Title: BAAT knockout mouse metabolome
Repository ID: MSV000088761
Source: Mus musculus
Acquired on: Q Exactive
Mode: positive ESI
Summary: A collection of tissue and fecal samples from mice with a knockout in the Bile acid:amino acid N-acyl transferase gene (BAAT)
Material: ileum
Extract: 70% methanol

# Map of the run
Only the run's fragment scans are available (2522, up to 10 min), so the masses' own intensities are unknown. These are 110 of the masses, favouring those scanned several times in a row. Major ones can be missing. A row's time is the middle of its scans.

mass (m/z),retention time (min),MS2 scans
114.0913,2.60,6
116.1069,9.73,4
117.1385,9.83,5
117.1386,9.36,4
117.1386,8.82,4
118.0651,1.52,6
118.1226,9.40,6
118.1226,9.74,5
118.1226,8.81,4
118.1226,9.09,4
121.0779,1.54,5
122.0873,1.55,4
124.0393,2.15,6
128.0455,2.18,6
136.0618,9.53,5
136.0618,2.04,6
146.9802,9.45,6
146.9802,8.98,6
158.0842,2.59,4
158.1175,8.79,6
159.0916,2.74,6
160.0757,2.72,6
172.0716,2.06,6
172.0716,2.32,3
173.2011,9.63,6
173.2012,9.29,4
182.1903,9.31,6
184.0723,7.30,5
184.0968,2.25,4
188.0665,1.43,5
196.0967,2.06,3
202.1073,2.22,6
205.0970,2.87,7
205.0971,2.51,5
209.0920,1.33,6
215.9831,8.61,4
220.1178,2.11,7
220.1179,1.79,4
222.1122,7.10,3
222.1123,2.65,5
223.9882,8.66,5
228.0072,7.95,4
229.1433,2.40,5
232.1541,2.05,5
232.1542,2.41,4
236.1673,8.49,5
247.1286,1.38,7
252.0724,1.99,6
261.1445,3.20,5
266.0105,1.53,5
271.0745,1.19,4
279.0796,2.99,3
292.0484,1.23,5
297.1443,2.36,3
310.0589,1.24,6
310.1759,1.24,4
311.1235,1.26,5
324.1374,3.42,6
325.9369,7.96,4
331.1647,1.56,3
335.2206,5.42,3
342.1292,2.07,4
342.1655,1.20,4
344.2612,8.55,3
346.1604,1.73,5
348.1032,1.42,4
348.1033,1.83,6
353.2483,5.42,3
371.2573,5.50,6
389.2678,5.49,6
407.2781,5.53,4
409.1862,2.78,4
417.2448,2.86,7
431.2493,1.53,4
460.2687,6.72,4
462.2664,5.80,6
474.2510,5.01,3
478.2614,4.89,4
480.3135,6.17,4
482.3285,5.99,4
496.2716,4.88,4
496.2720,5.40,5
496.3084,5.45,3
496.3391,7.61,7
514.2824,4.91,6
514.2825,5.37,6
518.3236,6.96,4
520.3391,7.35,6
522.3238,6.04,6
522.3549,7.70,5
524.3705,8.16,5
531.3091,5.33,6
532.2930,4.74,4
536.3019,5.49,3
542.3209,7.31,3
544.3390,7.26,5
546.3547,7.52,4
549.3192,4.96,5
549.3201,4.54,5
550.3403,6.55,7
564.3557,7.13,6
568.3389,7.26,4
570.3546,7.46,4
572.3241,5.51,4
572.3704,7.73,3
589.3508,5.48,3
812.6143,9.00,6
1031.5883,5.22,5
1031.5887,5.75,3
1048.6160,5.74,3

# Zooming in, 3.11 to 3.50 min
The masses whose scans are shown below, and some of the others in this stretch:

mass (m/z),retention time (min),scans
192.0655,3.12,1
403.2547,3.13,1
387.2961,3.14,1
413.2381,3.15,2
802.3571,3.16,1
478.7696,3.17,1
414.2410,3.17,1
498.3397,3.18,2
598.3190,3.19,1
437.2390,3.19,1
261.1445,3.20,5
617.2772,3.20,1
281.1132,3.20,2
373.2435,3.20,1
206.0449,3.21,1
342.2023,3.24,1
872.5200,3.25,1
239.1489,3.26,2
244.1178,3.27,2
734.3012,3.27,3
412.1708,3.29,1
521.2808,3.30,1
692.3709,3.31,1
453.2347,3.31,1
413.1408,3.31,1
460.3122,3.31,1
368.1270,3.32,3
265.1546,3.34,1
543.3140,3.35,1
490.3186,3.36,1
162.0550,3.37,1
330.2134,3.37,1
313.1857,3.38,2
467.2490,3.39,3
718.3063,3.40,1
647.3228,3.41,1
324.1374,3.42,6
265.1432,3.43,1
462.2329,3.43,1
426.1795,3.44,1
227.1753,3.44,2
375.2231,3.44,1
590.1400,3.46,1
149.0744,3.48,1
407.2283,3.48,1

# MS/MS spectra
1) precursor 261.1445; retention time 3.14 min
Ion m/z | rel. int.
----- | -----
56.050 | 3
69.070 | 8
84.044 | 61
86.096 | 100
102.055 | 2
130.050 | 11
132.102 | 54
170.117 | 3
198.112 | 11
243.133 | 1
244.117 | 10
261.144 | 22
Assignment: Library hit: gamma-Glutamylleucine; C11H20N2O5; [M+H]+; CC(C)CC(NC(=O)CCC(N)C(=O)O)C(=O)O. No standard was run, so an isomer is possible.
Peak formulas, by exact mass:
- 261.144 C11H21N2O5+ (precursor)
- 244.117 C11H18NO5+
- 243.133 C11H19N2O4+
- 198.112 C10H16NO3+
- 170.117 C9H16NO2+
- 132.102 C6H14NO2+
- 130.050 C5H8NO3+
- 102.055 C4H8NO2+
- 86.096 C5H12N+
- 84.044 C4H6NO+
- 56.050 C3H6N+

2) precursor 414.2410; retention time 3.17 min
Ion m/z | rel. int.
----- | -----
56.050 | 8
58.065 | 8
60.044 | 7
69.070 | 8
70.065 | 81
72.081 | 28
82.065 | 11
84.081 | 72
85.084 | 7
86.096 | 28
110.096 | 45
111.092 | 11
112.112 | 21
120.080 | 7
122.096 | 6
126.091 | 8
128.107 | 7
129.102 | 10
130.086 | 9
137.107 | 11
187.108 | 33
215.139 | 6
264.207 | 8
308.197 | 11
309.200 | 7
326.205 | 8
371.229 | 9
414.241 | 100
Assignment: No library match. Candidate ion formulas, none certain: C20H36N3O4S+, score 0.48. Fragments with one fitting formula: 137.107 C8H13N2+, 130.086 C6H12NO2+, 129.102 C6H13N2O+, 128.107 C7H14NO+, 126.091 C7H12NO+, 122.096 C8H12N+, 120.080 C8H10N+, 112.112 C7H14N+, 111.092 C6H11N2+, 110.096 C7H12N+, 86.096 C5H12N+, 84.081 C5H10N+, 82.065 C5H8N+, 72.081 C4H10N+, 70.065 C4H8N+, 69.070 C5H9+, 60.044 C2H6NO+, 58.065 C3H8N+, 56.050 C3H6N+. Possible markers: 86.096 (leucine or isoleucine immonium), 84.081 (lysine or pipecolate immonium), 70.065 (proline immonium).

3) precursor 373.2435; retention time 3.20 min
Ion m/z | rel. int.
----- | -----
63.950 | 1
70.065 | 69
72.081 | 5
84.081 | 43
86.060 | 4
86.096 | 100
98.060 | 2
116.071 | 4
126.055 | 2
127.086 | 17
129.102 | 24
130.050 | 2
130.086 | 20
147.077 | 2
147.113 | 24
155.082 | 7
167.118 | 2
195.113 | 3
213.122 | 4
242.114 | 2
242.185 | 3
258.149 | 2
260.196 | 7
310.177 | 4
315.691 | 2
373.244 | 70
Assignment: Likely formula C17H32N4O5 ([M+H]+, ion C17H33N4O5+). (p = 0.95).
Peak formulas, by exact mass:
- 373.244 C17H33N4O5+ (precursor)
- 260.196 C12H26N3O3+
- 155.082 C7H11N2O2+
- 147.113 C6H15N2O2+
- 130.086 C6H12NO2+
- 129.102 C6H13N2O+
- 127.086 C6H11N2O+
- 116.071 C5H10NO2+
- 86.096 C5H12N+
- 86.060 C4H8NO+
- 84.081 C5H10N+
- 72.081 C4H10N+
- 70.065 C4H8N+

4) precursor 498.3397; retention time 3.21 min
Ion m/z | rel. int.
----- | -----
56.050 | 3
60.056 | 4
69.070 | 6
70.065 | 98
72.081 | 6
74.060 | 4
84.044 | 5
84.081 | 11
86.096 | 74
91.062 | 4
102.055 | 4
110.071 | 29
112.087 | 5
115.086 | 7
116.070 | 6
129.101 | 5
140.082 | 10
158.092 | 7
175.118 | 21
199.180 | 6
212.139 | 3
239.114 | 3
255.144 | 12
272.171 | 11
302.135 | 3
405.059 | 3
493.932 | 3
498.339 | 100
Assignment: Likely formula C23H43N7O5 ([M+H]+, ion C23H44N7O5+). (p = 0.97). Likely class: Polypeptides.
Possible structures for C23H43N7O5 [M+H]+ (probability):
- CCC(C)C(N)C(=O)NC(C(=O)N1CCCC1C(=O)NC(CCCNC(=N)N)C(=O)O)C(C)CC (in silico) 0.06
- CCC(C)C(NC(=O)C(N)CC(C)C)C(=O)N1CCCC1C(=O)NC(CCCNC(=N)N)C(=O)O (in silico) 0.04
- CCC(C)C(N)C(=O)NC(CC(C)C)C(=O)N1CCCC1C(=O)NC(CCCNC(=N)N)C(=O)O (in silico) 0.04
- not listed 0.86
Peak formulas, by exact mass:
- 498.339 C23H44N7O5+ (precursor)
- 272.171 C11H22N5O3+
- 255.144 C9H17N7O2+•
- 199.180 C11H23N2O+
- 175.118 C6H15N4O2+
- 158.092 C6H12N3O2+
- 140.082 C6H10N3O+
- 129.101 C6H13N2O+
- 116.070 C5H10NO2+
- 115.086 C5H11N2O+
- 112.087 C5H10N3+
- 110.071 C5H8N3+
- 86.096 C5H12N+
- 84.081 C5H10N+
- 84.044 C4H6NO+
- 72.081 C4H10N+
- 70.065 C4H8N+
- 69.070 C5H9+

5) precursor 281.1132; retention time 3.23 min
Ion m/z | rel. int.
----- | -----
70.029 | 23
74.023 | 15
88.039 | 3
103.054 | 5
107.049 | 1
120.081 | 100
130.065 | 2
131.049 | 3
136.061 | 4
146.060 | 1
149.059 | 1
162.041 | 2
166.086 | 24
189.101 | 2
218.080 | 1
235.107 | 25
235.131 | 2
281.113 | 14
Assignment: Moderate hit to Asp-Phe, C(N)(CC(=O)O)C(=O)NC(Cc1ccccc1)C(=O)O; C13H16N2O5 as [M+H]+. The formula is firmer than the structure.
Peak formulas, by exact mass:
- 281.113 C13H17N2O5+ (precursor)
- 235.107 C12H15N2O3+
- 166.086 C9H12NO2+
- 149.059 C9H9O2+
- 131.049 C9H7O+
- 130.065 C9H8N+
- 120.081 C8H10N+
- 103.054 C8H7+
- 88.039 C3H6NO2+
- 70.029 C3H4NO+

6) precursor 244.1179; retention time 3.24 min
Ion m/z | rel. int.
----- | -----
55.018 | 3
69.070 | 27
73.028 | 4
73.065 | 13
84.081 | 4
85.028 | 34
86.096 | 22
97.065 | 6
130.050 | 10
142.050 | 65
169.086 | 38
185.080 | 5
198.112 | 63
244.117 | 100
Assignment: Comes out with scan 1, and together they fit one molecule, C11H20N2O5, as [M+H]+ there and [M+H-NH3]+ here. That would make the ion C11H18NO5+.
Possible structures for C11H17NO5 [M+H]+ (probability):
- CC(C)CC(C(=O)O)N1CC(C(=O)O)CC1=O 0.37
- CCC(C)C(C(=O)O)N1CC(C(=O)O)CC1=O 0.05
- not listed 0.58
Peak formulas, by exact mass:
- 244.117 C11H18NO5+ (precursor)
- 198.112 C10H16NO3+
- 185.080 C9H13O4+
- 169.086 C9H13O3+
- 142.050 C6H8NO3+
- 130.050 C5H8NO3+
- 97.065 C6H9O+
- 86.096 C5H12N+
- 85.028 C4H5O2+
- 84.081 C5H10N+
- 73.065 C4H9O+
- 73.028 C3H5O2+
- 69.070 C5H9+
- 55.018 C3H3O+

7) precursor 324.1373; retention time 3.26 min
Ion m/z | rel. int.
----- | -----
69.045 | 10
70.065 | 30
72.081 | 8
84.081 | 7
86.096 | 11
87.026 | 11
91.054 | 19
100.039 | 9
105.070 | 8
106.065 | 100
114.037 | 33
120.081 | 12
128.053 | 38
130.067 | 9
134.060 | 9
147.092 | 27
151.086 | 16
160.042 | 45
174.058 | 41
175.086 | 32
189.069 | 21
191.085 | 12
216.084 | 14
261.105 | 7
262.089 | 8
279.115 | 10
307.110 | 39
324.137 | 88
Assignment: Ion formula C15H22N3O3S+; adduct and structure open. (p = 1.00). Likely class: Carboxylic acids and derivatives.
Peak formulas, by exact mass:
- 324.137 C15H22N3O3S+ (precursor)
- 307.110 C15H19N2O3S+
- 262.089 C14H16NO2S+
- 261.105 C14H17N2OS+
- 216.084 C13H14NS+
- 191.085 C7H15N2O2S+
- 189.069 C7H13N2O2S+
- 175.086 C10H11N2O+
- 174.058 C7H12NO2S+
- 160.042 C6H10NO2S+
- 151.086 C8H11N2O+
- 147.092 C9H11N2+
- 134.060 C8H8NO+
- 128.053 C6H10NS+
- 120.081 C8H10N+
- 114.037 C5H8NS+
- 106.065 C7H8N+
- 105.070 C8H9+
- 100.039 C4H6NO2+
- 91.054 C7H7+
- 87.026 C4H7S+
- 86.096 C5H12N+
- 84.081 C5H10N+
- 72.081 C4H10N+
- 70.065 C4H8N+
- 69.045 C3H5N2+

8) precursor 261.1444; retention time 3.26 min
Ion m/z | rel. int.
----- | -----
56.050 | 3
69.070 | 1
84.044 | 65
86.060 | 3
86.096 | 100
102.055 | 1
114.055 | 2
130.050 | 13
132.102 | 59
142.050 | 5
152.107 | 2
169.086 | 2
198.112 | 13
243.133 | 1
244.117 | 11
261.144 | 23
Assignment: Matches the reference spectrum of gamma-Glutamylleucine. Formula C11H20N2O5, ion [M+H]+, structure CC(C)CC(NC(=O)CCC(N)C(=O)O)C(=O)O. No standard was run, so an isomer is possible.
Peak formulas, by exact mass:
- 261.144 C11H21N2O5+ (precursor)
- 244.117 C11H18NO5+
- 243.133 C11H19N2O4+
- 198.112 C10H16NO3+
- 169.086 C9H13O3+
- 152.107 C9H14NO+
- 142.050 C6H8NO3+
- 132.102 C6H14NO2+
- 130.050 C5H8NO3+
- 102.055 C4H8NO2+
- 86.096 C5H12N+
- 86.060 C4H8NO+
- 84.044 C4H6NO+
- 56.050 C3H6N+

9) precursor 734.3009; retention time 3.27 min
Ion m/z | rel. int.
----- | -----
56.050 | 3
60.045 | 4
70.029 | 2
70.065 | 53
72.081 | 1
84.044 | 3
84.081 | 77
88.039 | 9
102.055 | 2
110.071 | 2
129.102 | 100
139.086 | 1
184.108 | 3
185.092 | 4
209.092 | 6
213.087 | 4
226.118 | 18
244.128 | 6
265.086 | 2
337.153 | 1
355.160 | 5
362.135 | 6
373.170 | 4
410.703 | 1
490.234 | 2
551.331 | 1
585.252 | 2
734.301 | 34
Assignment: Ion formula C29H48N7O13S+; adduct and structure open. (p = 0.95). Likely class: Polypeptides.
Peak formulas, by exact mass:
- 734.301 C29H48N7O13S+ (precursor)
- 244.128 C10H18N3O4+
- 226.118 C10H16N3O3+
- 213.087 C9H13N2O4+
- 209.092 C10H13N2O3+
- 129.102 C6H13N2O+
- 88.039 C3H6NO2+
- 84.081 C5H10N+
- 70.065 C4H8N+

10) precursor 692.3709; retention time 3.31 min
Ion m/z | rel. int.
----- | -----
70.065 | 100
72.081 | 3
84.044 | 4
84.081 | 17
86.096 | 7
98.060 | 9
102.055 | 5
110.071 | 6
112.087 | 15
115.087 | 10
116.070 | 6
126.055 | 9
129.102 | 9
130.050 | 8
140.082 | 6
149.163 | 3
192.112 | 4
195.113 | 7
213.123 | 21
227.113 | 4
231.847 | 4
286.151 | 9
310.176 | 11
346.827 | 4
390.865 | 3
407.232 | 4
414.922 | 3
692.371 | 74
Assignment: Likely formula C31H49N9O9 ([M+H]+, ion C31H50N9O9+). (p = 0.92).
Peak formulas, by exact mass:
- 692.371 C31H50N9O9+ (precursor)
- 407.232 C25H31N2O3+
- 310.176 C15H24N3O4+
- 227.113 C9H15N4O3+
- 213.123 C10H17N2O3+
- 195.113 C10H15N2O2+
- 192.112 C10H14N3O+
- 140.082 C6H10N3O+
- 130.050 C5H8NO3+
- 129.102 C6H13N2O+
- 126.055 C6H8NO2+
- 116.070 C5H10NO2+
- 115.087 C5H11N2O+
- 112.087 C5H10N3+
- 110.071 C5H8N3+
- 102.055 C4H8NO2+
- 98.060 C5H8NO+
- 86.096 C5H12N+
- 84.081 C5H10N+
- 84.044 C4H6NO+
- 70.065 C4H8N+

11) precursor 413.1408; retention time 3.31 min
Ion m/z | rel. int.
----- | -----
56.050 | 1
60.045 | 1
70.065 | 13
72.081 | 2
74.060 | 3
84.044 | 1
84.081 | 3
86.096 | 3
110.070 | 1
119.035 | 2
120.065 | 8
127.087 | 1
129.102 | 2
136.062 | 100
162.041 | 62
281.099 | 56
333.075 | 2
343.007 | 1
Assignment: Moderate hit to N6-Threonylcarbamoyladenosine, CC(O)C(NC(=O)Nc1ncnc2c1ncn2C1OC(CO)C(O)C1O)C(=O)O; C15H20N6O8 as [M+H]+. The formula is firmer than the structure.
Peak formulas, by exact mass:
- 281.099 C10H13N6O4+
- 162.041 C6H4N5O+
- 136.062 C5H6N5+
- 120.065 C4H10NO3+
- 119.035 C5H3N4+
- 74.060 C3H8NO+

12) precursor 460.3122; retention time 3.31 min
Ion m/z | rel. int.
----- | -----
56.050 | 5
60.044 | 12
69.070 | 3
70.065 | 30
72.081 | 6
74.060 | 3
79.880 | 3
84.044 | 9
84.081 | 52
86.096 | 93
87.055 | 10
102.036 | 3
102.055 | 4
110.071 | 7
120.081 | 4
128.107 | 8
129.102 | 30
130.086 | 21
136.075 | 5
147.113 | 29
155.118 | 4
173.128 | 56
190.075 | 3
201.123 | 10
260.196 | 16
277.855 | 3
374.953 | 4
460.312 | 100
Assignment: Likely formula C21H41N5O6 ([M+H]+, ion C21H42N5O6+). (p = 0.98).
Peak formulas, by exact mass:
- 460.312 C21H42N5O6+ (precursor)
- 260.196 C12H26N3O3+
- 201.123 C9H17N2O3+
- 173.128 C8H17N2O2+
- 155.118 C8H15N2O+
- 147.113 C6H15N2O2+
- 136.075 C8H10NO+
- 130.086 C6H12NO2+
- 129.102 C6H13N2O+
- 128.107 C7H14NO+
- 110.071 C5H8N3+
- 102.055 C4H8NO2+
- 87.055 C3H7N2O+
- 86.096 C5H12N+
- 84.081 C5H10N+
- 84.044 C4H6NO+
- 72.081 C4H10N+
- 70.065 C4H8N+
- 60.044 C2H6NO+
- 56.050 C3H6N+

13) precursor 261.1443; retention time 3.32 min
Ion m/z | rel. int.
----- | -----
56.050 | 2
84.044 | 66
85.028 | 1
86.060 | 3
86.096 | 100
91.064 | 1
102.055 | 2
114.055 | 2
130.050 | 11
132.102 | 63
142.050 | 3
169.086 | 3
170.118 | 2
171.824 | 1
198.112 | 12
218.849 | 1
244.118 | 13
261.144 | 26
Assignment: gamma-Glutamylleucine, C11H20N2O5, [M+H]+, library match (level 2). SMILES OC(=O)C(N)CCC(=O)NC(CC(C)C)C(=O)O A positional isomer or stereoisomer could give the same spectrum.
Peak formulas, by exact mass:
- 261.144 C11H21N2O5+ (precursor)
- 244.118 C11H18NO5+
- 198.112 C10H16NO3+
- 170.118 C9H16NO2+
- 169.086 C9H13O3+
- 142.050 C6H8NO3+
- 132.102 C6H14NO2+
- 130.050 C5H8NO3+
- 102.055 C4H8NO2+
- 86.096 C5H12N+
- 86.060 C4H8NO+
- 84.044 C4H6NO+
- 56.050 C3H6N+

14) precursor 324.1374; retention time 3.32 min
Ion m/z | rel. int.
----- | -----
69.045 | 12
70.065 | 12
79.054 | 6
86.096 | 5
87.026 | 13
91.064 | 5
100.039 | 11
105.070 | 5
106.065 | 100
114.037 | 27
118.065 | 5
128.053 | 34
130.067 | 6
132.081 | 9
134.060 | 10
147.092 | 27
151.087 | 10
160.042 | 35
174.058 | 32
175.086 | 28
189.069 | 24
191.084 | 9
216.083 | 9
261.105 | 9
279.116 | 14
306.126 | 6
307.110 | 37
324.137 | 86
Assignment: Ion formula C15H22N3O3S+; adduct and structure open. (p = 1.00). Likely class: Carboxylic acids and derivatives.
Peak formulas, by exact mass:
- 324.137 C15H22N3O3S+ (precursor)
- 307.110 C15H19N2O3S+
- 306.126 C15H20N3O2S+
- 279.116 C14H19N2O2S+
- 261.105 C14H17N2OS+
- 216.083 C13H14NS+
- 191.084 C7H15N2O2S+
- 189.069 C7H13N2O2S+
- 175.086 C10H11N2O+
- 174.058 C7H12NO2S+
- 160.042 C6H10NO2S+
- 151.087 C8H11N2O+
- 147.092 C9H11N2+
- 134.060 C8H8NO+
- 132.081 C9H10N+
- 130.067 C6H12NS+
- 128.053 C6H10NS+
- 118.065 C8H8N+
- 114.037 C5H8NS+
- 106.065 C7H8N+
- 105.070 C8H9+
- 100.039 C4H6NO2+
- 87.026 C4H7S+
- 86.096 C5H12N+
- 79.054 C6H7+
- 70.065 C4H8N+
- 69.045 C3H5N2+

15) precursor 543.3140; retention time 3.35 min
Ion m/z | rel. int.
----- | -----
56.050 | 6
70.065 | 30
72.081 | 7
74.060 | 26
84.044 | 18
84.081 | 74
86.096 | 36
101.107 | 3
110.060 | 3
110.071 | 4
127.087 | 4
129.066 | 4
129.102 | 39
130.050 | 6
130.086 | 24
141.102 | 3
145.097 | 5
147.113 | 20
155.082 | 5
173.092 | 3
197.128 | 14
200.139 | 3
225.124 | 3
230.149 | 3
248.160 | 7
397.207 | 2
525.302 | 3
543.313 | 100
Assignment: Likely formula C24H42N6O8 ([M+H]+, ion C24H43N6O8+). (p = 0.80).
Possible structures for C24H42N6O8 [M+H]+ (probability):
- CC(C)CC(NC(=O)C1CCC(=O)N1)C(=O)NC(C)C(=O)NC(C(=O)NC(CCCCN)C(=O)O)C(C)O (in silico) 0.11
- not listed 0.89
Peak formulas, by exact mass:
- 543.313 C24H43N6O8+ (precursor)
- 248.160 C10H22N3O4+
- 230.149 C10H20N3O3+
- 200.139 C9H18N3O2+
- 197.128 C10H17N2O2+
- 173.092 C7H13N2O3+
- 155.082 C7H11N2O2+
- 147.113 C6H15N2O2+
- 145.097 C6H13N2O2+
- 141.102 C7H13N2O+
- 130.086 C6H12NO2+
- 130.050 C5H8NO3+
- 129.102 C6H13N2O+
- 129.066 C5H9N2O2+
- 127.087 C6H11N2O+
- 110.071 C5H8N3+
- 101.107 C5H13N2+
- 86.096 C5H12N+
- 84.081 C5H10N+
- 84.044 C4H6NO+
- 74.060 C3H8NO+
- 72.081 C4H10N+
- 70.065 C4H8N+
- 56.050 C3H6N+

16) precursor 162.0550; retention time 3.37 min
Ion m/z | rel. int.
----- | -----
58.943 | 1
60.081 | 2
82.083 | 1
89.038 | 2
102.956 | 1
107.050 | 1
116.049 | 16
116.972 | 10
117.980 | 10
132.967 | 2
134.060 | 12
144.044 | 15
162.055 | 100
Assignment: Likely formula C9H7NO2 ([M+H]+, ion C9H8NO2+). (p = 0.94).
Possible structures for C9H7NO2 [M+H]+ (probability):
- Quinoline-4,8-diol, Oc1ccnc2c(O)cccc12 0.06
- quinoline-2,6-diol, Oc1ccc2nc(O)ccc2c1 0.05
- 1,5-isoquinolinediol, O=c1[nH]ccc2c(O)cccc12 0.04
- 4,6-Dihydroxyquinoline, O=c1cc[nH]c2ccc(O)cc12 0.04
- not listed 0.81
Peak formulas, by exact mass:
- 162.055 C9H8NO2+ (precursor)
- 144.044 C9H6NO+
- 134.060 C8H8NO+
- 116.049 C8H6N+
- 107.050 C7H7O+
- 89.038 C7H5+

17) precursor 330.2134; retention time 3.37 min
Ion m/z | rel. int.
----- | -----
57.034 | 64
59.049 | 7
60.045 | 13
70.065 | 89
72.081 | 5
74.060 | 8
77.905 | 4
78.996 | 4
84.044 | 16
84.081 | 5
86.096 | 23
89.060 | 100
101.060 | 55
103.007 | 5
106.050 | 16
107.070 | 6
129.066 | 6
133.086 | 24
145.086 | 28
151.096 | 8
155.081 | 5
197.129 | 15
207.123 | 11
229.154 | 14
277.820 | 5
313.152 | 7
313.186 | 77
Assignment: Tentative composition C13H32NO8+. (p = 0.60).
Peak formulas, by exact mass:
- 313.186 C13H29O8+
- 151.096 C6H15O4+
- 145.086 C7H13O3+
- 133.086 C6H13O3+
- 107.070 C4H11O3+
- 101.060 C5H9O2+
- 89.060 C4H9O2+
- 59.049 C3H7O+
- 57.034 C3H5O+

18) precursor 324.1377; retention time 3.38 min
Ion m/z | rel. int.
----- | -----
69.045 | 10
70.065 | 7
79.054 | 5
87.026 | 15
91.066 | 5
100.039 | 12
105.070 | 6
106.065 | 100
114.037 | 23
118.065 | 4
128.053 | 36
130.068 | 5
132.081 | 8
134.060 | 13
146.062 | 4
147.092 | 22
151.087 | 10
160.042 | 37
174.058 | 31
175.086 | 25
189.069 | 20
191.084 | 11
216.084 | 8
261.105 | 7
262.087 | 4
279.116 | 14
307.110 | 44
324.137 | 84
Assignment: Ion formula C15H22N3O3S+; adduct and structure open. (p = 1.00).
Peak formulas, by exact mass:
- 324.137 C15H22N3O3S+ (precursor)
- 307.110 C15H19N2O3S+
- 279.116 C14H19N2O2S+
- 261.105 C14H17N2OS+
- 216.084 C13H14NS+
- 191.084 C7H15N2O2S+
- 189.069 C7H13N2O2S+
- 175.086 C10H11N2O+
- 174.058 C7H12NO2S+
- 160.042 C6H10NO2S+
- 151.087 C8H11N2O+
- 147.092 C9H11N2+
- 134.060 C8H8NO+
- 132.081 C9H10N+
- 130.068 C6H12NS+
- 128.053 C6H10NS+
- 118.065 C8H8N+
- 114.037 C5H8NS+
- 106.065 C7H8N+
- 105.070 C8H9+
- 100.039 C4H6NO2+
- 87.026 C4H7S+
- 79.054 C6H7+
- 70.065 C4H8N+
- 69.045 C3H5N2+

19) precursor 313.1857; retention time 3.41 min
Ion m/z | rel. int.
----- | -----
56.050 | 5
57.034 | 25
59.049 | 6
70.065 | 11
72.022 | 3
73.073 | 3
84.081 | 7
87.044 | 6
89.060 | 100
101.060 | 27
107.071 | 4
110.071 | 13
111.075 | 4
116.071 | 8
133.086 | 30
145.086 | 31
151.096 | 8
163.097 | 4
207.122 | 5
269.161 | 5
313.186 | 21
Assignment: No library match. No confident formula. Fragments with one fitting formula: 151.096 C6H15O4+, 133.086 C6H13O3+, 116.071 C5H10NO2+, 110.071 C5H8N3+, 101.060 C5H9O2+, 89.060 C4H9O2+, 87.044 C4H7O2+, 84.081 C5H10N+, 70.065 C4H8N+, 59.049 C3H7O+, 57.034 C3H5O+, 56.050 C3H6N+. Possible markers: 133.086 (polyethylene glycol unit), 89.060 (polyethylene glycol unit).

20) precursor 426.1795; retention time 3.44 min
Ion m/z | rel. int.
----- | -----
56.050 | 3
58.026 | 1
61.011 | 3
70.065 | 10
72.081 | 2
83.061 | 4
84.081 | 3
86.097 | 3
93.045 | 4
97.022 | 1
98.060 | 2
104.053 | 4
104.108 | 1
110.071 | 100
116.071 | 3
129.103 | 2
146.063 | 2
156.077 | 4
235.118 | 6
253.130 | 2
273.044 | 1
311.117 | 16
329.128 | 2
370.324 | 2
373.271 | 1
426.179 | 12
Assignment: Likely formula C18H27N5O5S ([M+H]+, ion C18H28N5O5S+). (p = 0.99).
Possible structures for C18H27N5O5S [M+H]+ (probability):
- CSCCC(NC(C)=O)C(=O)NC(Cc1cnc[nH]1)C(=O)N1CCCC1C(=O)O (in silico) 0.22
- not listed 0.78
Peak formulas, by exact mass:
- 426.179 C18H28N5O5S+ (precursor)
- 311.117 C13H19N4O3S+
- 235.118 C11H15N4O2+
- 110.071 C5H8N3+
- 104.053 C4H10NS+
- 70.065 C4H8N+

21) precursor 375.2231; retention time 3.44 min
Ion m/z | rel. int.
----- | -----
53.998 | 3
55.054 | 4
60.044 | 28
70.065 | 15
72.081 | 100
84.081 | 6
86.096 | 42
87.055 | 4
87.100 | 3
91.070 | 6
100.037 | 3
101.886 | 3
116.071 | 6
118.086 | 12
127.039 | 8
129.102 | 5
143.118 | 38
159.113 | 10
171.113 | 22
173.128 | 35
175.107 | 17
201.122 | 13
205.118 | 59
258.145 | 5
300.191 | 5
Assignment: Likely formula C16H30N4O6 ([M+H]+, ion C16H31N4O6+). (p = 0.99). Likely class: Polypeptides.
Peak formulas, by exact mass:
- 300.191 C14H26N3O4+
- 258.145 C11H20N3O4+
- 205.118 C8H17N2O4+
- 201.122 C9H17N2O3+
- 175.107 C7H15N2O3+
- 173.128 C8H17N2O2+
- 171.113 C8H15N2O2+
- 159.113 C7H15N2O2+
- 143.118 C7H15N2O+
- 129.102 C6H13N2O+
- 127.039 C6H7O3+
- 118.086 C5H12NO2+
- 116.071 C5H10NO2+
- 87.055 C3H7N2O+
- 86.096 C5H12N+
- 84.081 C5H10N+
- 72.081 C4H10N+
- 70.065 C4H8N+
- 60.044 C2H6NO+

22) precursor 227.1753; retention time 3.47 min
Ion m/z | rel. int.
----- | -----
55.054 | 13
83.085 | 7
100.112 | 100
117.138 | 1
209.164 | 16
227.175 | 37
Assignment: Ion formula C12H23N2O2+; adduct and structure open. (p = 1.00).
Peak formulas, by exact mass:
- 227.175 C12H23N2O2+ (precursor)
- 209.164 C12H21N2O+
- 100.112 C6H14N+
- 83.085 C6H11+
- 55.054 C4H7+

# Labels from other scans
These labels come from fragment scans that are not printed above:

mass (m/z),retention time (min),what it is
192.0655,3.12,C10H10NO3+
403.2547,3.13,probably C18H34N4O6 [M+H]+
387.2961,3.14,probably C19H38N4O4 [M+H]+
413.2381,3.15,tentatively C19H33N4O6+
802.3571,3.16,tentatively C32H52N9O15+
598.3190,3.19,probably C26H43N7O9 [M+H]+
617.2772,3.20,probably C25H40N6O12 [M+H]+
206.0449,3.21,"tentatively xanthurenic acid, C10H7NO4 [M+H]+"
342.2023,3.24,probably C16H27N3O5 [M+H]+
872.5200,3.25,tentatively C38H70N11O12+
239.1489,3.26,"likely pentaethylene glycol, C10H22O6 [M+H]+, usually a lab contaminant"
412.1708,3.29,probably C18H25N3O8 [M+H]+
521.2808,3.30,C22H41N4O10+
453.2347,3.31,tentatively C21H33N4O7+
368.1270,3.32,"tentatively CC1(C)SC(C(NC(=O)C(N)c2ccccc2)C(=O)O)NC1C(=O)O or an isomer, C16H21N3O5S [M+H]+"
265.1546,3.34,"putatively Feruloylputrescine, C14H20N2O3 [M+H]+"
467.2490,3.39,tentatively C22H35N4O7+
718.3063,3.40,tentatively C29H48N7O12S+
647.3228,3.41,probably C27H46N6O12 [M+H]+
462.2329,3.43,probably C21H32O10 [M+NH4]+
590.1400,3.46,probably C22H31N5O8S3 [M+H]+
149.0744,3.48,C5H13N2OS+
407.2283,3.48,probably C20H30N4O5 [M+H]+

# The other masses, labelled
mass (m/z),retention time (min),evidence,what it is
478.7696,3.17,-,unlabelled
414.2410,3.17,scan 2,unlabelled
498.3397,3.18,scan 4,probably C23H43N7O5 [M+H]+
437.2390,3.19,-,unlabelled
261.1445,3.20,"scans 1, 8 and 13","putatively gamma-Glutamylleucine or an isomer, C11H20N2O5 [M+H]+"
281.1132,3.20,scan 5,"tentatively Asp-Phe or an isomer, C13H16N2O5 [M+H]+"
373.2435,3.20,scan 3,probably C17H32N4O5 [M+H]+
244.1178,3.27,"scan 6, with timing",probably [M+H-NH3]+ of the molecule that gives 261.1445 (putatively gamma-Glutamylleucine or an isomer)
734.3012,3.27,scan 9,C29H48N7O13S+
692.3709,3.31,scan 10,probably C31H49N9O9 [M+H]+
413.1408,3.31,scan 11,"tentatively N6-Threonylcarbamoyladenosine or an isomer, C15H20N6O8 [M+H]+"
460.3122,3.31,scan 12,probably C21H41N5O6 [M+H]+
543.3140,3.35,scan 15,probably C24H42N6O8 [M+H]+
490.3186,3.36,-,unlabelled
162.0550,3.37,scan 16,probably C9H7NO2 [M+H]+
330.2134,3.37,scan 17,"tentatively C13H32NO8+, in a PEG-type series, so probably a contaminant"
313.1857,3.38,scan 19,unlabelled
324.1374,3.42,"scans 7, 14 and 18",C15H22N3O3S+
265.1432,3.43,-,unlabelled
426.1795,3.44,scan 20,probably C18H27N5O5S [M+H]+
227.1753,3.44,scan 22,C12H23N2O2+
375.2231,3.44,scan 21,probably C16H30N4O6 [M+H]+

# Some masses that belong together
- At 3.20 min, 2 masses probably come from one molecule, putatively gamma-Glutamylleucine or an isomer (C11H20N2O5): 261.1445 [M+H]+ and 244.1178 [M+H-NH3]+.